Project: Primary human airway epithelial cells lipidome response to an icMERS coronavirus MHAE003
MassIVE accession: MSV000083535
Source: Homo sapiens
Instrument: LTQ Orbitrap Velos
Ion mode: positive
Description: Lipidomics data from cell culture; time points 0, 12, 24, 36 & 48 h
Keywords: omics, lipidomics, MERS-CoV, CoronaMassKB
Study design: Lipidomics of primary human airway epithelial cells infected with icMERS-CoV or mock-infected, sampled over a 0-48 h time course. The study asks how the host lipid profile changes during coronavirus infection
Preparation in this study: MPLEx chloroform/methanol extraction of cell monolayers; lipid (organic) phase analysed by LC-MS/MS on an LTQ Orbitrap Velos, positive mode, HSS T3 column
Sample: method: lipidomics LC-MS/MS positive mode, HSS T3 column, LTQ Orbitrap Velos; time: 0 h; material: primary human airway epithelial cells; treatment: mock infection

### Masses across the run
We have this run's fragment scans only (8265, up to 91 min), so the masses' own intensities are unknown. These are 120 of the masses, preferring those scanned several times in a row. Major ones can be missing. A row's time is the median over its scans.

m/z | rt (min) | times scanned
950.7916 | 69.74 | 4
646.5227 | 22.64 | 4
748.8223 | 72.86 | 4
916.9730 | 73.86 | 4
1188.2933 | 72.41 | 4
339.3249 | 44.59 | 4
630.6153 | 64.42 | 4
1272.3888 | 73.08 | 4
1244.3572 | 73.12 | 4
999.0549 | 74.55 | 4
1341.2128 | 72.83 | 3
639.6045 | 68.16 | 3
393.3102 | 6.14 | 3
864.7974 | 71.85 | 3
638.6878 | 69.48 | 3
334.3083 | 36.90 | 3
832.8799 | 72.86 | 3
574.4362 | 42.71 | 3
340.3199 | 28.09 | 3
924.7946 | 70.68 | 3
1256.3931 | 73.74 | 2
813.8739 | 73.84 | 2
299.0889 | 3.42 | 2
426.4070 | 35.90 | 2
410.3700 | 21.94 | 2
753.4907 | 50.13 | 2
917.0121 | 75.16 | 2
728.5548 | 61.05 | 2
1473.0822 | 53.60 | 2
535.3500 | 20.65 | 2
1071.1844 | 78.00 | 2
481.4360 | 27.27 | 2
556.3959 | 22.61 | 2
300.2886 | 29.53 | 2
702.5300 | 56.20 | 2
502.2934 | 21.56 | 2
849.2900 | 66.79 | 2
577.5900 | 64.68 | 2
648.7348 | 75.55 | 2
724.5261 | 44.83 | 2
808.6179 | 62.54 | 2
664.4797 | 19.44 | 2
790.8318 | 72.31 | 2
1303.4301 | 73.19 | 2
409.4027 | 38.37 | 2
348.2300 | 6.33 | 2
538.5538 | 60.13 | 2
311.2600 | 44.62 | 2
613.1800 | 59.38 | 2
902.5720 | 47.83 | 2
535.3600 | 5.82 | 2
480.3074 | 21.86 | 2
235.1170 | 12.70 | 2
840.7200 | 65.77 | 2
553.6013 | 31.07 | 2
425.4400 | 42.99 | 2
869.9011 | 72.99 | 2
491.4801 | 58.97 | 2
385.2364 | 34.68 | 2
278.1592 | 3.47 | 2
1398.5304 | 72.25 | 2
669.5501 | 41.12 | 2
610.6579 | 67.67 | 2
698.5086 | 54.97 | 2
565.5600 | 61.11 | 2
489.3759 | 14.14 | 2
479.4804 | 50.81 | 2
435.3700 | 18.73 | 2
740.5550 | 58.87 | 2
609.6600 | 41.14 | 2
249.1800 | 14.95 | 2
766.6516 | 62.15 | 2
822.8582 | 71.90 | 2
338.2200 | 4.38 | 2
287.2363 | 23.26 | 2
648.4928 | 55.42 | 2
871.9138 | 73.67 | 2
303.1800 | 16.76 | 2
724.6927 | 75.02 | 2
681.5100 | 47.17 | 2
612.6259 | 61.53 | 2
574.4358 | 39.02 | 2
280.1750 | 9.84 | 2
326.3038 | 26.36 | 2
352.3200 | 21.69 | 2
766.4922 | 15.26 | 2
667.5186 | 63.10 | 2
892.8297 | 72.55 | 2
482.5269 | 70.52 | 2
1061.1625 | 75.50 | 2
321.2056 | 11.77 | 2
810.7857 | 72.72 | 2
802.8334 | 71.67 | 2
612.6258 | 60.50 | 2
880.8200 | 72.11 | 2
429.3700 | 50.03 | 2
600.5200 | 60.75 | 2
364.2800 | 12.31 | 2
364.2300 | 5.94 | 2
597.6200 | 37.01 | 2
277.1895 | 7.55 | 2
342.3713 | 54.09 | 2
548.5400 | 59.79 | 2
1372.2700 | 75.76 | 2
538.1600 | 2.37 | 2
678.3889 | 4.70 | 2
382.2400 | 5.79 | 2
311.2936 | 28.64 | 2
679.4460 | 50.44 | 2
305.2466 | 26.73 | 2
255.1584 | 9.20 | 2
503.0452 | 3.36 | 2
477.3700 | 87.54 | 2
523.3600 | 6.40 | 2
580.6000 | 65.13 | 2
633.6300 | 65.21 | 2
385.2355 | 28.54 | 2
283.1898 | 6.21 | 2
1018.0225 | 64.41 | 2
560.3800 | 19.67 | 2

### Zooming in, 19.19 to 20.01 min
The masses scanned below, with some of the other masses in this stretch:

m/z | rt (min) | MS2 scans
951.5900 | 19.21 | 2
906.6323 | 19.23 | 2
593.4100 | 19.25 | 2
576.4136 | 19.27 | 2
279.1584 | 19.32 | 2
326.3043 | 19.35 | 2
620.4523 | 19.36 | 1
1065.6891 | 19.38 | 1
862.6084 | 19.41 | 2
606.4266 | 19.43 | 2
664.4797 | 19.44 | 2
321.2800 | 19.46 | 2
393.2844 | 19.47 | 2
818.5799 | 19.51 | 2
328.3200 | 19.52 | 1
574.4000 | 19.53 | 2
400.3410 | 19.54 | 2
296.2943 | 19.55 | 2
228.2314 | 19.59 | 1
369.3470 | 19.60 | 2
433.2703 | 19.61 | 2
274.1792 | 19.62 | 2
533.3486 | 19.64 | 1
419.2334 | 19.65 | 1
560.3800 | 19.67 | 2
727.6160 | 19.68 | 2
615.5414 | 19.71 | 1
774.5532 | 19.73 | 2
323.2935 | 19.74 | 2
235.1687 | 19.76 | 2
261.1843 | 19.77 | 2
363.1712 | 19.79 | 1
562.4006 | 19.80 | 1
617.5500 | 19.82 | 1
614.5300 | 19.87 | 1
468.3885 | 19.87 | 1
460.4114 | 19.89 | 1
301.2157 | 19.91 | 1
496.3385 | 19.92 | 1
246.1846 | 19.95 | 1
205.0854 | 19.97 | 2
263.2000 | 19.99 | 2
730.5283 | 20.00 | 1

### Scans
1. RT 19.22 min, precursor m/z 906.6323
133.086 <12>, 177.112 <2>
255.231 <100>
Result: Tentatively CCCCCCCCCCCCCC(=O)OCCOCCOCCOCCOCCOCCOCCOCCOCCOCCOCCOCCOCCOCCOCCO or a related isomer (C44H88O17, [M+NH4]+). Confidence 0.51.
Peaks:
- 133.086 = C6H13O3+
- 255.231 = C16H31O2+

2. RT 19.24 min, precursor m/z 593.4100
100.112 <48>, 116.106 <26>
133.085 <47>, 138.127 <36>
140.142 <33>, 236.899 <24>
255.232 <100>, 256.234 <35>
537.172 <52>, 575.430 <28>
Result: Fragments with one fitting formula: 140.142 C9H18N+, 138.127 C9H16N+, 100.112 C6H14N+.

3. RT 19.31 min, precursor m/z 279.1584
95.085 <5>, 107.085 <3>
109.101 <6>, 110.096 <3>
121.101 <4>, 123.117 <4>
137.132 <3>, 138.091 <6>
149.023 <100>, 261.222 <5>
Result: C16H23O4+; most likely C16H22O4 as [M+H]+. No structure assigned. Confidence 0.95. Class: Benzene and substituted derivatives.
Peaks:
- 95.085 = C7H11+ (loss of C9H12O4)
- 109.101 = C8H13+ (loss of C8H10O4)
- 123.117 = C9H15+ (loss of C7H8O4)
- 149.023 = C8H5O3+ (loss of C8H18O)

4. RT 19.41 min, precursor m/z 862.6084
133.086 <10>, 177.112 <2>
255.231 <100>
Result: [M+NH4]+ of C42H84O16; probably CCCCCCCCCCCCCC(=O)OCCOCCOCCOCCOCCOCCOCCOCCOCCOCCOCCOCCOCCOCCO or a near isomer. Confidence 0.76. Class: Fatty Acyls.
Peaks:
- 133.086 = C6H13O3+
- 255.231 = C16H31O2+

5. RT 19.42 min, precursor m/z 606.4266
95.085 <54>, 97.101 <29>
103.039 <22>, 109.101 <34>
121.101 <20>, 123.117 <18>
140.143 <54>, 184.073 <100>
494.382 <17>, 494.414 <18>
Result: Fragments with one fitting formula: 140.143 C9H18N+, 123.117 C9H15+, 121.101 C9H13+, 109.101 C8H13+, 103.039 C4H7O3+, 97.101 C7H13+, 95.085 C7H11+.

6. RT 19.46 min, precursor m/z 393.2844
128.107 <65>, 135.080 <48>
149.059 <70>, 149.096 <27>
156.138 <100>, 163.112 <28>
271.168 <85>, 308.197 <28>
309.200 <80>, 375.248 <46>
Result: Unassigned.

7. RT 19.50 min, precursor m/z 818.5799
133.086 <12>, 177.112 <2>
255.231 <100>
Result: [M+NH4]+ of C40H80O15; probably CCCCCCCCCCCCCC(=O)OCCOCCOCCOCCOCCOCCOCCOCCOCCOCCOCCOCCOCCO or a near isomer. Confidence 0.77. Class: Fatty Acyls.
Peaks:
- 133.086 = C6H13O3+
- 255.231 = C16H31O2+

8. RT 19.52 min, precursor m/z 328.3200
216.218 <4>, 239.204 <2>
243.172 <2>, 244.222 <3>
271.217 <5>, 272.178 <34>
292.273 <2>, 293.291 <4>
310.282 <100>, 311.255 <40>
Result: Ion formula probably C20H42NO2+. Some main peaks are unassigned, so the spectrum may be mixed.

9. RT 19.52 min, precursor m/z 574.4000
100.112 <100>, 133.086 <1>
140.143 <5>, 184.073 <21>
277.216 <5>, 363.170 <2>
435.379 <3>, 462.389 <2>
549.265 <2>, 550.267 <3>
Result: Fragments with one fitting formula: 140.143 C9H18N+, 100.112 C6H14N+.

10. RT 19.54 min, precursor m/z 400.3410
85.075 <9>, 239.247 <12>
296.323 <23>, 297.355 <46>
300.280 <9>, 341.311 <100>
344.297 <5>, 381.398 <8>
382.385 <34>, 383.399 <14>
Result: Ion formula probably C23H46NO4+. Some main peaks are unassigned, so the spectrum may be mixed.

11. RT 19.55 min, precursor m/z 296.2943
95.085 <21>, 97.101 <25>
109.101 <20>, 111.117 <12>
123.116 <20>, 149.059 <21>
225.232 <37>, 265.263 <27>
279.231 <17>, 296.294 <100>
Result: C19H38NO+; most likely C19H34O as [M+NH4]+. No structure assigned. Confidence 0.75.
Peaks:
- 95.085 = C7H11+
- 97.101 = C7H13+ (loss of C12H25NO)
- 109.101 = C8H13+ (loss of C11H25NO)
- 111.117 = C8H15+ (loss of C11H23NO)
- 123.116 = C9H15+ (loss of C10H23NO)
- 296.294 = C19H38NO+ precursor

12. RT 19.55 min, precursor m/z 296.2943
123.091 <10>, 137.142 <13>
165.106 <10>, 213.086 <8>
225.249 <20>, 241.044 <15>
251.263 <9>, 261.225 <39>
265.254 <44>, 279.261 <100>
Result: Composition C19H38NO+; not identified further. This scan alone may not settle the call. Some main peaks are unassigned, so the spectrum may be mixed.

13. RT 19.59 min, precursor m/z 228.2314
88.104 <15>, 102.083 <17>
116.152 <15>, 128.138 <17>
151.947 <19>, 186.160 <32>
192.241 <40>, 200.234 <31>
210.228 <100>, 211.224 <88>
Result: Ion formula probably C14H30NO+. Some main peaks are unassigned, so the spectrum may be mixed.

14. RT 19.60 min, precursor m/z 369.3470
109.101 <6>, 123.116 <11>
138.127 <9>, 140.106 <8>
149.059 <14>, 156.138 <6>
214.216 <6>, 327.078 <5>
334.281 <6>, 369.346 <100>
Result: Fragments with one fitting formula: 138.127 C9H16N+, 123.116 C9H15+, 109.101 C8H13+.

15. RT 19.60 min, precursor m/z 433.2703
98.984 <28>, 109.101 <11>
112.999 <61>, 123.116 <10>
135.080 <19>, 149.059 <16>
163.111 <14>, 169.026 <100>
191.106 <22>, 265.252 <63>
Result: Fragments with one fitting formula: 123.116 C9H15+, 109.101 C8H13+.

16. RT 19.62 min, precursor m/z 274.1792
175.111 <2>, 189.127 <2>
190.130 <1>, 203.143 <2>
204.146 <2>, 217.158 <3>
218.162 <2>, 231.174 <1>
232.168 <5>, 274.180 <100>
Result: C17H24NO2+; most likely C17H23NO2 as [M+H]+. No structure assigned. Confidence 0.71.
Peaks:
- 175.111 = C12H15O+ (loss of C5H9NO)
- 189.127 = C13H17O+ (loss of C4H7NO)
- 203.143 = C14H19O+ (loss of C3H5NO)
- 217.158 = C15H21O+ (loss of C2H3NO)
- 231.174 = C16H23O+ (loss of HNCO)
- 232.168 = C15H22NO+ (loss of C2H2O)
- 274.180 = C17H24NO2+ precursor

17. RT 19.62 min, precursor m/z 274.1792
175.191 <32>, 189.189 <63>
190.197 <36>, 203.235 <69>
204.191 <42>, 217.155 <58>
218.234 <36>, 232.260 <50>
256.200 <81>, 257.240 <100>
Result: Ion formula probably C17H24NO2+. This scan alone may not settle the call. Some main peaks are unassigned, so the spectrum may be mixed.

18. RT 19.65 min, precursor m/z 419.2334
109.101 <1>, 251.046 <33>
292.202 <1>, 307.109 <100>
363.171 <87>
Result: Tentatively CC(C)(C)c1ccc(OP(=O)(O)Oc2ccccc2C(C)(C)C)c(C(C)(C)C)c1 or a related isomer (C24H35O4P, [M+H]+). Confidence 0.50. Class: Organic phosphoric acids and derivatives.
Chance of each structure for C24H35O4P [M+H]+:
- CC(C)(C)c1ccc(OP(=O)(O)Oc2ccccc2C(C)(C)C)c(C(C)(C)C)c1 (0.11)
- CC(C)(C)c1ccc(OP(=O)(O)Oc2ccc(C(C)(C)C)cc2C(C)(C)C)cc1 (in silico) (0.05)
- other (0.84)
Peaks:
- 251.046 = C12H12O4P+ (loss of C12H24)
- 307.109 = C16H20O4P+ (loss of C8H16)
- 363.171 = C20H28O4P+ (loss of C4H8)

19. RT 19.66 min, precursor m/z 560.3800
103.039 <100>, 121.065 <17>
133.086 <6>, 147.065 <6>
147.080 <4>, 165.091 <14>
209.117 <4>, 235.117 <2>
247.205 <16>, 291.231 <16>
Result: Tentatively CCCCCCCCCc1ccc(OCCOCCOCCOCCOCCOCCOCC(=O)O)cc1 or a related isomer (C29H50O9, [M+NH4]+). Confidence 0.50.
Chance of each structure for C29H50O9 [M+NH4]+:
- CCCCCCCCCc1ccc(OCCOCCOCCOCCOCCOCCOCC(=O)O)cc1 (0.20)
- CCC(C)CCC(CC)c1ccc(OCCOCCOCCOCCOCCOCCOCC(=O)O)cc1 (0.06)
- other (0.74)
Peaks:
- 103.039 = C4H7O3+
- 121.065 = C8H9O+
- 133.086 = C6H13O3+
- 147.065 = C6H11O4+
- 147.080 = C10H11O+
- 165.091 = C10H13O2+
- 247.205 = C17H27O+
- 291.231 = C19H31O2+

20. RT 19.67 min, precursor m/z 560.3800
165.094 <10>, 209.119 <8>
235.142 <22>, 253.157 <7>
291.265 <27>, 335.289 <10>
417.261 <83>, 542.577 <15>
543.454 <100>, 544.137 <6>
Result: Ion formula probably C29H54NO9+. This scan alone may not settle the call. Some main peaks are unassigned, so the spectrum may be mixed.

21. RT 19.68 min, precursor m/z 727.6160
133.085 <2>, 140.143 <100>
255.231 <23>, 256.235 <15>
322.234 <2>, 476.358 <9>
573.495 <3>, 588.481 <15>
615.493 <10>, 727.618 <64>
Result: Fragments with one fitting formula: 140.143 C9H18N+. Formula candidates: C42H83N2O7+, score 0.13.

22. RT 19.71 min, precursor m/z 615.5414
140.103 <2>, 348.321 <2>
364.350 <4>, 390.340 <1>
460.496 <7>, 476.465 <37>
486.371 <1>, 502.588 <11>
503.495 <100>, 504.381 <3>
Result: Reads as inorganic or metal-containing ion. This scan alone may not settle the call. Confidence 0.78.

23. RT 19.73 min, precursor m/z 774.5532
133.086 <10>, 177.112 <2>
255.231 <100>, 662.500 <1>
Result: Tentatively CCCCCCCCCCCCCC(=O)OCCOCCOCCOCCOCCOCCOCCOCCOCCOCCOCCOCCO or a related isomer (C38H76O14, [M+NH4]+). Confidence 0.51.
Peaks:
- 133.086 = C6H13O3+
- 255.231 = C16H31O2+

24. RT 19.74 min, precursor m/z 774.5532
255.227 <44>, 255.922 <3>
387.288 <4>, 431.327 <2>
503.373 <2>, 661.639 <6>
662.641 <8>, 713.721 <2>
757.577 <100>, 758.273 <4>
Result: Composition C38H80NO14+; not identified further. This scan alone may not settle the call. Some main peaks are unassigned, so the spectrum may be mixed.

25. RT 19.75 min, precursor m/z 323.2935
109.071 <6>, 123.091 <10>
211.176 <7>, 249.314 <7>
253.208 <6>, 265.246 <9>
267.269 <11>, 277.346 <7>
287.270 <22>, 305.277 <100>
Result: Ion formula probably C21H39O2+. Some main peaks are unassigned, so the spectrum may be mixed.

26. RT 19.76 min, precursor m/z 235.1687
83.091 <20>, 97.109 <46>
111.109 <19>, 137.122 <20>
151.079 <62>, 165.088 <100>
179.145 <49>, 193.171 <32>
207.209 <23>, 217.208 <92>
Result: Composition C15H23O2+; not identified further. This scan alone may not settle the call. Some main peaks are unassigned, so the spectrum may be mixed.

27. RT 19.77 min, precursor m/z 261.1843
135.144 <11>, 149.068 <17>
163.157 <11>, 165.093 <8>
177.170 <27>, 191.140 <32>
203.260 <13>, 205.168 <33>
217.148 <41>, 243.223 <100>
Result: Composition C17H25O2+; not identified further. This scan alone may not settle the call. Some main peaks are unassigned, so the spectrum may be mixed.

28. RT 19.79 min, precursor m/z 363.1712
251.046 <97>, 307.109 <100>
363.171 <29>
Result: C20H28O4P+; most likely C20H27O4P as [M+H]+. No structure assigned. Confidence 0.72. Class: Organic phosphoric acids and derivatives.
Chance of each structure for C20H27O4P [M+H]+:
- bis(4-tert-butylphenyl) hydrogen phosphate, CC(C)(C)c1ccc(OP(=O)(O)Oc2ccc(C(C)(C)C)cc2)cc1 (0.28)
- bis(2-tert-butylphenyl) hydrogen phosphate, CC(C)(C)c1ccccc1OP(=O)(O)Oc1ccccc1C(C)(C)C (0.08)
- other (0.64)
Peaks:
- 251.046 = C12H12O4P+ (loss of C8H16)
- 307.109 = C16H20O4P+ (loss of C4H8)
- 363.171 = C20H28O4P+ precursor

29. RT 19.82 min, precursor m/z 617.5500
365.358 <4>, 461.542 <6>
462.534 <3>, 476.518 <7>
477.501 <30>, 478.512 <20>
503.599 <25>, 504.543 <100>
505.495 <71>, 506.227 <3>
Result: Reads as inorganic or metal-containing ion. Confidence 0.65.

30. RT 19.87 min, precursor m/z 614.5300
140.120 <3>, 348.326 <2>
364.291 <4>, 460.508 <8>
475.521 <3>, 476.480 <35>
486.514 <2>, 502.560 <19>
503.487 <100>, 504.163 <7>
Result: Reads as inorganic or metal-containing ion. This scan alone may not settle the call. Confidence 0.78.

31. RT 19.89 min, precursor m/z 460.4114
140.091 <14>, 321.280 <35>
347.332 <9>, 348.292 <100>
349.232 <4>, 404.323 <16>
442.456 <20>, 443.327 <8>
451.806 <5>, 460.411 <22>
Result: Ion formula probably C30H54NO2+. This scan alone may not settle the call.

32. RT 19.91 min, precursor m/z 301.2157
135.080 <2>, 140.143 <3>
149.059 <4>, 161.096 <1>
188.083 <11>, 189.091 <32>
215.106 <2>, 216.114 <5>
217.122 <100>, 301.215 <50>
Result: C20H29O2+; most likely C20H28O2 as [M+H]+. No structure assigned. Confidence 0.86.
Peaks:
- 188.083 = C12H12O2+•
- 189.091 = C12H13O2+ (loss of C8H16)
- 217.122 = C14H17O2+ (loss of C6H12)
- 301.215 = C20H29O2+ precursor

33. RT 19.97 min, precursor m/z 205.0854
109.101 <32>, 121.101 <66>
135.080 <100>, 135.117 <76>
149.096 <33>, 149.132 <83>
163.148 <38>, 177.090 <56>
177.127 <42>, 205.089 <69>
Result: Composition C12H13O3+; not identified further.

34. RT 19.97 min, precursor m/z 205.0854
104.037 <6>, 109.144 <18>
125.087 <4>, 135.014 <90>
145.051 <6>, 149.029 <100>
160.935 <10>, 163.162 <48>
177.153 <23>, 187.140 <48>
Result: Composition C12H13O3+; not identified further. This scan alone may not settle the call. Some main peaks are unassigned, so the spectrum may be mixed.

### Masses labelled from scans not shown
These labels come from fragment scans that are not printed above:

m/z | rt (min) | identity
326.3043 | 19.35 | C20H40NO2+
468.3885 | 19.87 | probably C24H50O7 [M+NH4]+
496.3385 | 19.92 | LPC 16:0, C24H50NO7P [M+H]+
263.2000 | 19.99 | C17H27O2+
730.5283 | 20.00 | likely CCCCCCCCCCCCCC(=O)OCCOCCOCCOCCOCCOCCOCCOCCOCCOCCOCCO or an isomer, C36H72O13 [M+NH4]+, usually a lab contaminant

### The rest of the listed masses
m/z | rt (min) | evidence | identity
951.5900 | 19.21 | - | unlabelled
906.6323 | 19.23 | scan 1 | tentatively CCCCCCCCCCCCCC(=O)OCCOCCOCCOCCOCCOCCOCCOCCOCCOCCOCCOCCOCCOCCOCCO or an isomer, C44H88O17 [M+NH4]+, usually a lab contaminant
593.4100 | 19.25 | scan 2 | unlabelled
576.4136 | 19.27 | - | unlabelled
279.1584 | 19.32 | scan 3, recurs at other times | probably C16H22O4 [M+H]+ (perhaps background, or a peak's tail)
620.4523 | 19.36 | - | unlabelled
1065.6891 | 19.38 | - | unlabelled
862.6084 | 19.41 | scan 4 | likely CCCCCCCCCCCCCC(=O)OCCOCCOCCOCCOCCOCCOCCOCCOCCOCCOCCOCCOCCOCCO or an isomer, C42H84O16 [M+NH4]+, usually a lab contaminant
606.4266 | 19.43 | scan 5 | unlabelled
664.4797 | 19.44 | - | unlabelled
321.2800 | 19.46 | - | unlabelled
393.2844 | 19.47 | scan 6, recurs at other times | unlabelled (perhaps background, or a peak's tail)
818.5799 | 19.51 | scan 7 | likely CCCCCCCCCCCCCC(=O)OCCOCCOCCOCCOCCOCCOCCOCCOCCOCCOCCOCCOCCO or an isomer, C40H80O15 [M+NH4]+, usually a lab contaminant
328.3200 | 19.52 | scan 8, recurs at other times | tentatively C20H42NO2+ (the spectrum may be mixed) (perhaps background, or a peak's tail)
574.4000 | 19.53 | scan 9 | unlabelled
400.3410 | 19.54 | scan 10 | tentatively C23H46NO4+ (the spectrum may be mixed)
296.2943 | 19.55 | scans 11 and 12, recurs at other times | probably C19H34O [M+NH4]+ (perhaps background, or a peak's tail)
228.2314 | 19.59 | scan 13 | tentatively C14H30NO+ (the spectrum may be mixed)
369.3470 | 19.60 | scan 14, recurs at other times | unlabelled (perhaps background, or a peak's tail)
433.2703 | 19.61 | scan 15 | unlabelled
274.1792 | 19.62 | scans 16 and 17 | probably C17H23NO2 [M+H]+
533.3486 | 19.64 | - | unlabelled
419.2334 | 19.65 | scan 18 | tentatively CC(C)(C)c1ccc(OP(=O)(O)Oc2ccccc2C(C)(C)C)c(C(C)(C)C)c1 or an isomer, C24H35O4P [M+H]+, usually a lab contaminant
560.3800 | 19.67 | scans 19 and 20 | tentatively CCCCCCCCCc1ccc(OCCOCCOCCOCCOCCOCCOCC(=O)O)cc1 or an isomer, C29H50O9 [M+NH4]+, usually a lab contaminant
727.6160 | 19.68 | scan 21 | unlabelled
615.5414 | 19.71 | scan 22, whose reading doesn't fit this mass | unlabelled
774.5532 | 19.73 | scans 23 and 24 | tentatively CCCCCCCCCCCCCC(=O)OCCOCCOCCOCCOCCOCCOCCOCCOCCOCCOCCOCCO or an isomer, C38H76O14 [M+NH4]+, usually a lab contaminant
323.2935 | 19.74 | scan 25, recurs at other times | tentatively C21H39O2+ (the spectrum may be mixed) (perhaps background, or a peak's tail)
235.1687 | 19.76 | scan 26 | probably C15H23O2+ (the spectrum may be mixed)
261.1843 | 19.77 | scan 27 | probably C17H25O2+ (the spectrum may be mixed)
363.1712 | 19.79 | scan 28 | probably C20H27O4P [M+H]+
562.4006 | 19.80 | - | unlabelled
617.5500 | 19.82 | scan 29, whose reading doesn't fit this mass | unlabelled
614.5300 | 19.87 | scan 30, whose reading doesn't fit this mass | unlabelled
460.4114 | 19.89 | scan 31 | tentatively C30H54NO2+
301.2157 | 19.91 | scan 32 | probably C20H28O2 [M+H]+
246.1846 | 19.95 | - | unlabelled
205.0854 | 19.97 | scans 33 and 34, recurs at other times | probably C12H13O3+ (perhaps background, or a peak's tail)